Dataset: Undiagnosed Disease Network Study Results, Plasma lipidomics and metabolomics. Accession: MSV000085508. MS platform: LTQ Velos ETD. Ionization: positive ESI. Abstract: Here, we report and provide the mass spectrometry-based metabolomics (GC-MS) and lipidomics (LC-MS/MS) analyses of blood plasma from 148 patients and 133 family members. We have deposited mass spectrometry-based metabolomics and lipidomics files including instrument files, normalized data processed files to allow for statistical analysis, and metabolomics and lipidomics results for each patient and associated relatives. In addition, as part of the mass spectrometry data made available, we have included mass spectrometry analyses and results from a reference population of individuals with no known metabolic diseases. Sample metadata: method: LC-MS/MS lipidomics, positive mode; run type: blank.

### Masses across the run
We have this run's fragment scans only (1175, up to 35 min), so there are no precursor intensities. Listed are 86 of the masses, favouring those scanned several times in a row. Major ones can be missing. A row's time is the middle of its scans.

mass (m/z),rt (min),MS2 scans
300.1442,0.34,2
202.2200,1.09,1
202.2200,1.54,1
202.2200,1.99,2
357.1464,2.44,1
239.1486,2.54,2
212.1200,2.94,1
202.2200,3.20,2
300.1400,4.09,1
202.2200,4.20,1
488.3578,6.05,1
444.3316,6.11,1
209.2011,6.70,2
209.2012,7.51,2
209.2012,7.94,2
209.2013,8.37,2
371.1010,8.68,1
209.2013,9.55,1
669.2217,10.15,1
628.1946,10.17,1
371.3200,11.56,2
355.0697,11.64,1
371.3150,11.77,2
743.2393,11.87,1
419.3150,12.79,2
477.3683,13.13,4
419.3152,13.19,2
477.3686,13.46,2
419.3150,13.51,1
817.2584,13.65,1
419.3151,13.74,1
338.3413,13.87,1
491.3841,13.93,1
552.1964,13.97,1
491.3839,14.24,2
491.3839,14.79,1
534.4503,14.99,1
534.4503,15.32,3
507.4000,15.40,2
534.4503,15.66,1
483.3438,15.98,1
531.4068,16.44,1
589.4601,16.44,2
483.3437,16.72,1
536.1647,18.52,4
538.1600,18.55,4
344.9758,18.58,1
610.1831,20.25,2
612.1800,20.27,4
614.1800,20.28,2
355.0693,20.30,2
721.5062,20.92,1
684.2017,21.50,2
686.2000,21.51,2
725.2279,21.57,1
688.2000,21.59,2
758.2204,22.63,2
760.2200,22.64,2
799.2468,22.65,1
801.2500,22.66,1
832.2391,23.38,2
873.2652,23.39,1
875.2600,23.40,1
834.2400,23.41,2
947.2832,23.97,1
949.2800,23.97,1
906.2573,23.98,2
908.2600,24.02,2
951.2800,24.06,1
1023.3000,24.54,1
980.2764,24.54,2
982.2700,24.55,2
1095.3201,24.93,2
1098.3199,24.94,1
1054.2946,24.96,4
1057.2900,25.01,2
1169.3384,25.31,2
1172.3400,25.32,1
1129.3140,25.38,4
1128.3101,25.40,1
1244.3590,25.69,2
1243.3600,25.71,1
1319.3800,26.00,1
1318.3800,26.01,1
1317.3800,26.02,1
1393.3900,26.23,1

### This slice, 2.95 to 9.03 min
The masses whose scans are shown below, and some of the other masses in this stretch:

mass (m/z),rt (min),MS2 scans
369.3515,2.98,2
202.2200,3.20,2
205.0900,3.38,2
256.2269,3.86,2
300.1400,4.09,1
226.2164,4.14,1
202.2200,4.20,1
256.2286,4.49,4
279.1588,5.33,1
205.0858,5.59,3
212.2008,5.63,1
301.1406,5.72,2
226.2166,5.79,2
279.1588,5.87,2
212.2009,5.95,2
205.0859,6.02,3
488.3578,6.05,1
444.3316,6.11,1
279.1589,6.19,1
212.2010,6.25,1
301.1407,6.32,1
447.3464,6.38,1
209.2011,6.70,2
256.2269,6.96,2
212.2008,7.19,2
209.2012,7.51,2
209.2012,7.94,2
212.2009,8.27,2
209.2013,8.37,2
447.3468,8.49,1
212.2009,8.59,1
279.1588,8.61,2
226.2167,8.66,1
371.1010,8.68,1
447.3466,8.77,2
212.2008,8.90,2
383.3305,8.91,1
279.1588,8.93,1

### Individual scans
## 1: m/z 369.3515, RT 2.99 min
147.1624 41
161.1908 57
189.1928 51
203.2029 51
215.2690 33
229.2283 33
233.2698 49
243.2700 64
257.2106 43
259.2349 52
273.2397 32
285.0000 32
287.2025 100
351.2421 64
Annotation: Composition C27H45+; not identified further. A better scan would help confirm this. Much of the strong signal is not assigned to this ion.

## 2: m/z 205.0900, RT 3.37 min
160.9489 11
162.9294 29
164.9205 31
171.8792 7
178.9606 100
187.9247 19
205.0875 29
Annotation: Reads as inorganic or metal-containing ion. (p = 0.80)

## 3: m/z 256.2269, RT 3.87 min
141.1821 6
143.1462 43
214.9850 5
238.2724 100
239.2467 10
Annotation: Best ion formula, uncertain: C15H30NO2+. Much of the strong signal is not assigned to this ion.

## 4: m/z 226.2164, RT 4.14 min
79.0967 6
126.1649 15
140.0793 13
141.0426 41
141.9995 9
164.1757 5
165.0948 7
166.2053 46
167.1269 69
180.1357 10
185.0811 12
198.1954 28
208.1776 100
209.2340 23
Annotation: Best ion formula, uncertain: C14H28NO+. This ion alone may not settle the call. Much of the strong signal is not assigned to this ion.

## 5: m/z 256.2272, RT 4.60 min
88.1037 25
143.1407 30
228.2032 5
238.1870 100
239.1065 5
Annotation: Best ion formula, uncertain: C15H30NO2+. Much of the strong signal is not assigned to this ion.

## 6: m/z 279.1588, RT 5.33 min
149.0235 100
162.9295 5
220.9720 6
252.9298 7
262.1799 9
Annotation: Ion C16H23O4+, likely [M+H]+ of C16H22O4; structure open. (p = 0.91). Likely class: Benzene and substituted derivatives. A better scan would help confirm this.
Annotated peaks: m/z 149.0235 C8H5O3+

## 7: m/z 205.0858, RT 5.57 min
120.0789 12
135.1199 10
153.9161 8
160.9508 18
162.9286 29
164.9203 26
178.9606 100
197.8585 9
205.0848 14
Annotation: Reads as inorganic or metal-containing ion. (p = 0.80)

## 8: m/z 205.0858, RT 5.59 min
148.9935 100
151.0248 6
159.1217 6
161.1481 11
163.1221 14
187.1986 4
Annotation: Best ion formula, uncertain: C12H13O3+. A better scan would help confirm this. Much of the strong signal is not assigned to this ion.

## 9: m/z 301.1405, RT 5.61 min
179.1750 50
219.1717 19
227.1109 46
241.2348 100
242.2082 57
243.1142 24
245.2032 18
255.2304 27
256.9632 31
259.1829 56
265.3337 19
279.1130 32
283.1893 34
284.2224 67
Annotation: Composition C16H22NaO4+; not identified further. This ion alone may not settle the call. Much of the strong signal is not assigned to this ion.

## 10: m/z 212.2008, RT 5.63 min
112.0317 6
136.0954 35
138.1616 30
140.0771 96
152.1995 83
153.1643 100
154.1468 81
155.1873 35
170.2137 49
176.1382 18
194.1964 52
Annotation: Best ion formula, uncertain: C13H26NO+. Much of the strong signal is not assigned to this ion.

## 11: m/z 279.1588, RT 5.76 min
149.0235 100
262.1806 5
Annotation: Ion C16H23O4+, likely [M+H]+ of C16H22O4; structure open. (p = 0.89). Likely class: Benzene and substituted derivatives. A better scan would help confirm this.
Annotated peaks: m/z 149.0235 C8H5O3+
Candidates for C16H22O4 [M+H]+, with the chance of each: Diisobutyl phthalate, CC(C)COC(=O)c1ccccc1C(=O)OCC(C)C 24%; Octyl hydrogen phthalate, CCCCCCCCOC(=O)c1ccccc1C(=O)O 6%; Dibutyl phthalate, CCCCOC(=O)c1ccccc1C(=O)OCCCC 5%; something else 65%

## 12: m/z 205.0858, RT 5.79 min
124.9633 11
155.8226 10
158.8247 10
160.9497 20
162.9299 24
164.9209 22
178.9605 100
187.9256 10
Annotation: Reads as inorganic or metal-containing ion. (p = 0.80)

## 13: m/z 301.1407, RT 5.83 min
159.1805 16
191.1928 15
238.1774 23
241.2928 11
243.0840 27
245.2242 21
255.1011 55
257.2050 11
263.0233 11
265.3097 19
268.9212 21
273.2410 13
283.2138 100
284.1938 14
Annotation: Composition C16H22NaO4+; not identified further. This ion alone may not settle the call. Much of the strong signal is not assigned to this ion.

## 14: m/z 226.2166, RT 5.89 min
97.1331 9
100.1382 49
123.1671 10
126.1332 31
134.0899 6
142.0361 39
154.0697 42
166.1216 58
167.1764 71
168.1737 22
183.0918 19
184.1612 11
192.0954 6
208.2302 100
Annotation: Unknown.

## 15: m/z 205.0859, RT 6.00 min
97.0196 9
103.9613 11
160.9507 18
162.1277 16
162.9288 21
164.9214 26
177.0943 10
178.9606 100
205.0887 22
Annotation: Reads as inorganic or metal-containing ion. (p = 0.80)

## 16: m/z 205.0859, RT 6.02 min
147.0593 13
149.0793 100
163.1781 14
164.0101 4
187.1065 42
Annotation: Best ion formula, uncertain: C12H13O3+. A better scan would help confirm this. Much of the strong signal is not assigned to this ion.

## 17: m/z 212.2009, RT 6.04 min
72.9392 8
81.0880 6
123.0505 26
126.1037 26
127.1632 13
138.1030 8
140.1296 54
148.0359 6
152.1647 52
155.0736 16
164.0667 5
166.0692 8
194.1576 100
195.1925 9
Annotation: Best ion formula, uncertain: C13H26NO+. A better scan would help confirm this. Much of the strong signal is not assigned to this ion.

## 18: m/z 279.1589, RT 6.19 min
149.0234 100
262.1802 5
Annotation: [M+H]+ of C16H22O4; a weak lead is Dibutyl phthalate, CCCCOC(=O)c1ccccc1C(=O)OCCCC or something close to it. (p = 0.51). Likely class: Benzene and substituted derivatives.
Annotated peaks: m/z 149.0234 C8H5O3+

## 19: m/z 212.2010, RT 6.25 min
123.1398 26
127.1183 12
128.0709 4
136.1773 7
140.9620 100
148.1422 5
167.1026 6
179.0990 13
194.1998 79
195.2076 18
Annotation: Best ion formula, uncertain: C13H26NO+. Much of the strong signal is not assigned to this ion.

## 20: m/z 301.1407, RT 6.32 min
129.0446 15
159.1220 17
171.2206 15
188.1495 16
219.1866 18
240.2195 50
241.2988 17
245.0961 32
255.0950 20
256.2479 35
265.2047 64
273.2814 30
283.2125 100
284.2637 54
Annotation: Composition C16H22NaO4+; not identified further. This ion alone may not settle the call. Much of the strong signal is not assigned to this ion.

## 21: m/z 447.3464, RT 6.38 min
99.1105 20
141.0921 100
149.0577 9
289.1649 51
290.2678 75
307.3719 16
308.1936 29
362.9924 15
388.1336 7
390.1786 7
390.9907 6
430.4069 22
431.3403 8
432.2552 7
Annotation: Best ion formula, uncertain: C28H47O4+. Much of the strong signal is not assigned to this ion.

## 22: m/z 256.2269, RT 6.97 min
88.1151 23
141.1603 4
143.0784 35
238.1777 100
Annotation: Best ion formula, uncertain: C15H30NO2+. Much of the strong signal is not assigned to this ion.

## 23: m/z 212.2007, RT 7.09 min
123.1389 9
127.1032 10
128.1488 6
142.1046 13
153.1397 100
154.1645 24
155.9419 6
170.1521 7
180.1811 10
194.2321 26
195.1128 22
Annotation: Best ion formula, uncertain: C13H26NO+. A better scan would help confirm this. Much of the strong signal is not assigned to this ion.

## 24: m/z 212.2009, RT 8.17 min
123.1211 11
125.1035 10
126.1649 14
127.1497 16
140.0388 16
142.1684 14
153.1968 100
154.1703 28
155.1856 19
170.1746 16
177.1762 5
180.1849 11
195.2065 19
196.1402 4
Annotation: Best ion formula, uncertain: C13H26NO+. Much of the strong signal is not assigned to this ion.

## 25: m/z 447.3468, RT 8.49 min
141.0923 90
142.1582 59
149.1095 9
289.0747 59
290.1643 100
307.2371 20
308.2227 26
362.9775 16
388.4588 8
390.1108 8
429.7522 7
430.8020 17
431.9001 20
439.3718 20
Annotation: Best ion formula, uncertain: C28H47O4+. Much of the strong signal is not assigned to this ion.

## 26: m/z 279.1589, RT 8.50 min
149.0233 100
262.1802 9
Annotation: Ion C16H23O4+, likely [M+H]+ of C16H22O4; structure open. (p = 0.86). Likely class: Benzene and substituted derivatives. A better scan would help confirm this.
Annotated peaks: m/z 149.0233 C8H5O3+

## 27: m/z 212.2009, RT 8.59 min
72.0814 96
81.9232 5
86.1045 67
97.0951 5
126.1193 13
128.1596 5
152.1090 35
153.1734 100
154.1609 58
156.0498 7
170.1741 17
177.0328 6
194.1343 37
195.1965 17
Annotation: Best ion formula, uncertain: C13H26NO+. A better scan would help confirm this. Much of the strong signal is not assigned to this ion.

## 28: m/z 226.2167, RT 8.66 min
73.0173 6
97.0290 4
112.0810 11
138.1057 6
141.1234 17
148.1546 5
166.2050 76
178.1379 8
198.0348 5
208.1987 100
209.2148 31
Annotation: Best ion formula, uncertain: C14H28NO+. A better scan would help confirm this. Much of the strong signal is not assigned to this ion.

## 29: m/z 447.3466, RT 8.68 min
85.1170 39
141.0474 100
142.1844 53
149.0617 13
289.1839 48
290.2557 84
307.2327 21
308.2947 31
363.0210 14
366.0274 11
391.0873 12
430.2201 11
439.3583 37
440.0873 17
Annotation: Best ion formula, uncertain: C28H47O4+. Much of the strong signal is not assigned to this ion.

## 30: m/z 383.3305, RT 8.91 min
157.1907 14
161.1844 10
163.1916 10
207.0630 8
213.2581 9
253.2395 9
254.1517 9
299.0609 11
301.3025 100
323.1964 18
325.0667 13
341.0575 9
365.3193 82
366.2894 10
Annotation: Best ion formula, uncertain: C27H43O+.

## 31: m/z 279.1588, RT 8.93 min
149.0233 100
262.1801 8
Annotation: Ion C16H23O4+, likely [M+H]+ of C16H22O4; structure open. (p = 0.88). Likely class: Benzene and substituted derivatives. A better scan would help confirm this.
Annotated peaks: m/z 149.0233 C8H5O3+
Candidates for C16H22O4 [M+H]+, with the chance of each: Dibutyl phthalate, CCCCOC(=O)c1ccccc1C(=O)OCCCC 22%; Diisobutyl phthalate, CC(C)COC(=O)c1ccccc1C(=O)OCC(C)C 6%; Octyl hydrogen phthalate, CCCCCCCCOC(=O)c1ccccc1C(=O)O 5%; something else 67%

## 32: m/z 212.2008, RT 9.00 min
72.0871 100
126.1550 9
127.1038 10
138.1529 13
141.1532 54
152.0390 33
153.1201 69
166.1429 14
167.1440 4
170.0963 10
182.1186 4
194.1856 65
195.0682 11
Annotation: Best ion formula, uncertain: C13H26NO+. A better scan would help confirm this. Much of the strong signal is not assigned to this ion.

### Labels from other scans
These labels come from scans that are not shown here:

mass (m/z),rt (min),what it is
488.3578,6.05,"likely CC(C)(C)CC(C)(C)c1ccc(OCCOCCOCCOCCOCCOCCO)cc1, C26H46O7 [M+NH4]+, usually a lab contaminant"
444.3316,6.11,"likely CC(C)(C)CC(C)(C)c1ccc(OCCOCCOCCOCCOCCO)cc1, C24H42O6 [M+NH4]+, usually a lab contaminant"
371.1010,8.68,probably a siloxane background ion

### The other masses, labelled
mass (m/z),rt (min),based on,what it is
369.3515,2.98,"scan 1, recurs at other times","probably C27H45+ (the spectrum may be mixed) (perhaps background, or a peak's tail)"
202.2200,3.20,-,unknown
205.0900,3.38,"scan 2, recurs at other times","probably an inorganic or metal-containing ion (perhaps background, or a peak's tail)"
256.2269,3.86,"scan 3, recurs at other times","tentatively C15H30NO2+ (the spectrum may be mixed) (perhaps background, or a peak's tail)"
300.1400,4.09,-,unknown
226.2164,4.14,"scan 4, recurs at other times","tentatively C14H28NO+ (the spectrum may be mixed) (perhaps background, or a peak's tail)"
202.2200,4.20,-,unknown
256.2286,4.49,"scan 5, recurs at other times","tentatively C15H30NO2+ (the spectrum may be mixed) (perhaps background, or a peak's tail)"
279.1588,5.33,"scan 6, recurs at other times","probably C16H22O4 [M+H]+ (perhaps background, or a peak's tail)"
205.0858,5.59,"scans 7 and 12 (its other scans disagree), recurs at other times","probably an inorganic or metal-containing ion (perhaps background, or a peak's tail)"
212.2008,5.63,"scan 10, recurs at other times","tentatively C13H26NO+ (the spectrum may be mixed) (perhaps background, or a peak's tail)"
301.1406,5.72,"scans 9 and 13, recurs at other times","probably C16H22NaO4+ (the spectrum may be mixed) (perhaps background, or a peak's tail)"
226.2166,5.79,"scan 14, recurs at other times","unknown (perhaps background, or a peak's tail)"
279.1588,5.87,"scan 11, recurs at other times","probably C16H22O4 [M+H]+ (perhaps background, or a peak's tail)"
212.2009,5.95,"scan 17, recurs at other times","tentatively C13H26NO+ (the spectrum may be mixed) (perhaps background, or a peak's tail)"
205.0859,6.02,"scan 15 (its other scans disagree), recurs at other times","probably an inorganic or metal-containing ion (perhaps background, or a peak's tail)"
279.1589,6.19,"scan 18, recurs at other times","tentatively Dibutyl phthalate or an isomer, C16H22O4 [M+H]+, usually a lab contaminant (perhaps background, or a peak's tail)"
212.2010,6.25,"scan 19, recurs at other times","tentatively C13H26NO+ (the spectrum may be mixed) (perhaps background, or a peak's tail)"
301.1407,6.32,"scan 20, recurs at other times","probably C16H22NaO4+ (the spectrum may be mixed) (perhaps background, or a peak's tail)"
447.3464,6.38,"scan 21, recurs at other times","tentatively C28H47O4+ (the spectrum may be mixed) (perhaps background, or a peak's tail)"
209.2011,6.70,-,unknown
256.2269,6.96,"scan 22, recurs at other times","tentatively C15H30NO2+ (the spectrum may be mixed) (perhaps background, or a peak's tail)"
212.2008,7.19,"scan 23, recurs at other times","tentatively C13H26NO+ (the spectrum may be mixed) (perhaps background, or a peak's tail)"
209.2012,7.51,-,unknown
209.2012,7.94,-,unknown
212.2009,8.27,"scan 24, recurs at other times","tentatively C13H26NO+ (the spectrum may be mixed) (perhaps background, or a peak's tail)"
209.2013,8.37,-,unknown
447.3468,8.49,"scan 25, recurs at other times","tentatively C28H47O4+ (the spectrum may be mixed) (perhaps background, or a peak's tail)"
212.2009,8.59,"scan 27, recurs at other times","tentatively C13H26NO+ (the spectrum may be mixed) (perhaps background, or a peak's tail)"
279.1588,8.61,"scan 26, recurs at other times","probably C16H22O4 [M+H]+ (perhaps background, or a peak's tail)"
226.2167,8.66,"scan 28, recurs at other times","tentatively C14H28NO+ (the spectrum may be mixed) (perhaps background, or a peak's tail)"
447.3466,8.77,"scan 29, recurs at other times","tentatively C28H47O4+ (the spectrum may be mixed) (perhaps background, or a peak's tail)"
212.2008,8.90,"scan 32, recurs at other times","tentatively C13H26NO+ (the spectrum may be mixed) (perhaps background, or a peak's tail)"
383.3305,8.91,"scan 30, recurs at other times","tentatively C27H43O+ (perhaps background, or a peak's tail)"
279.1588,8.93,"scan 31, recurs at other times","probably C16H22O4 [M+H]+ (perhaps background, or a peak's tail)"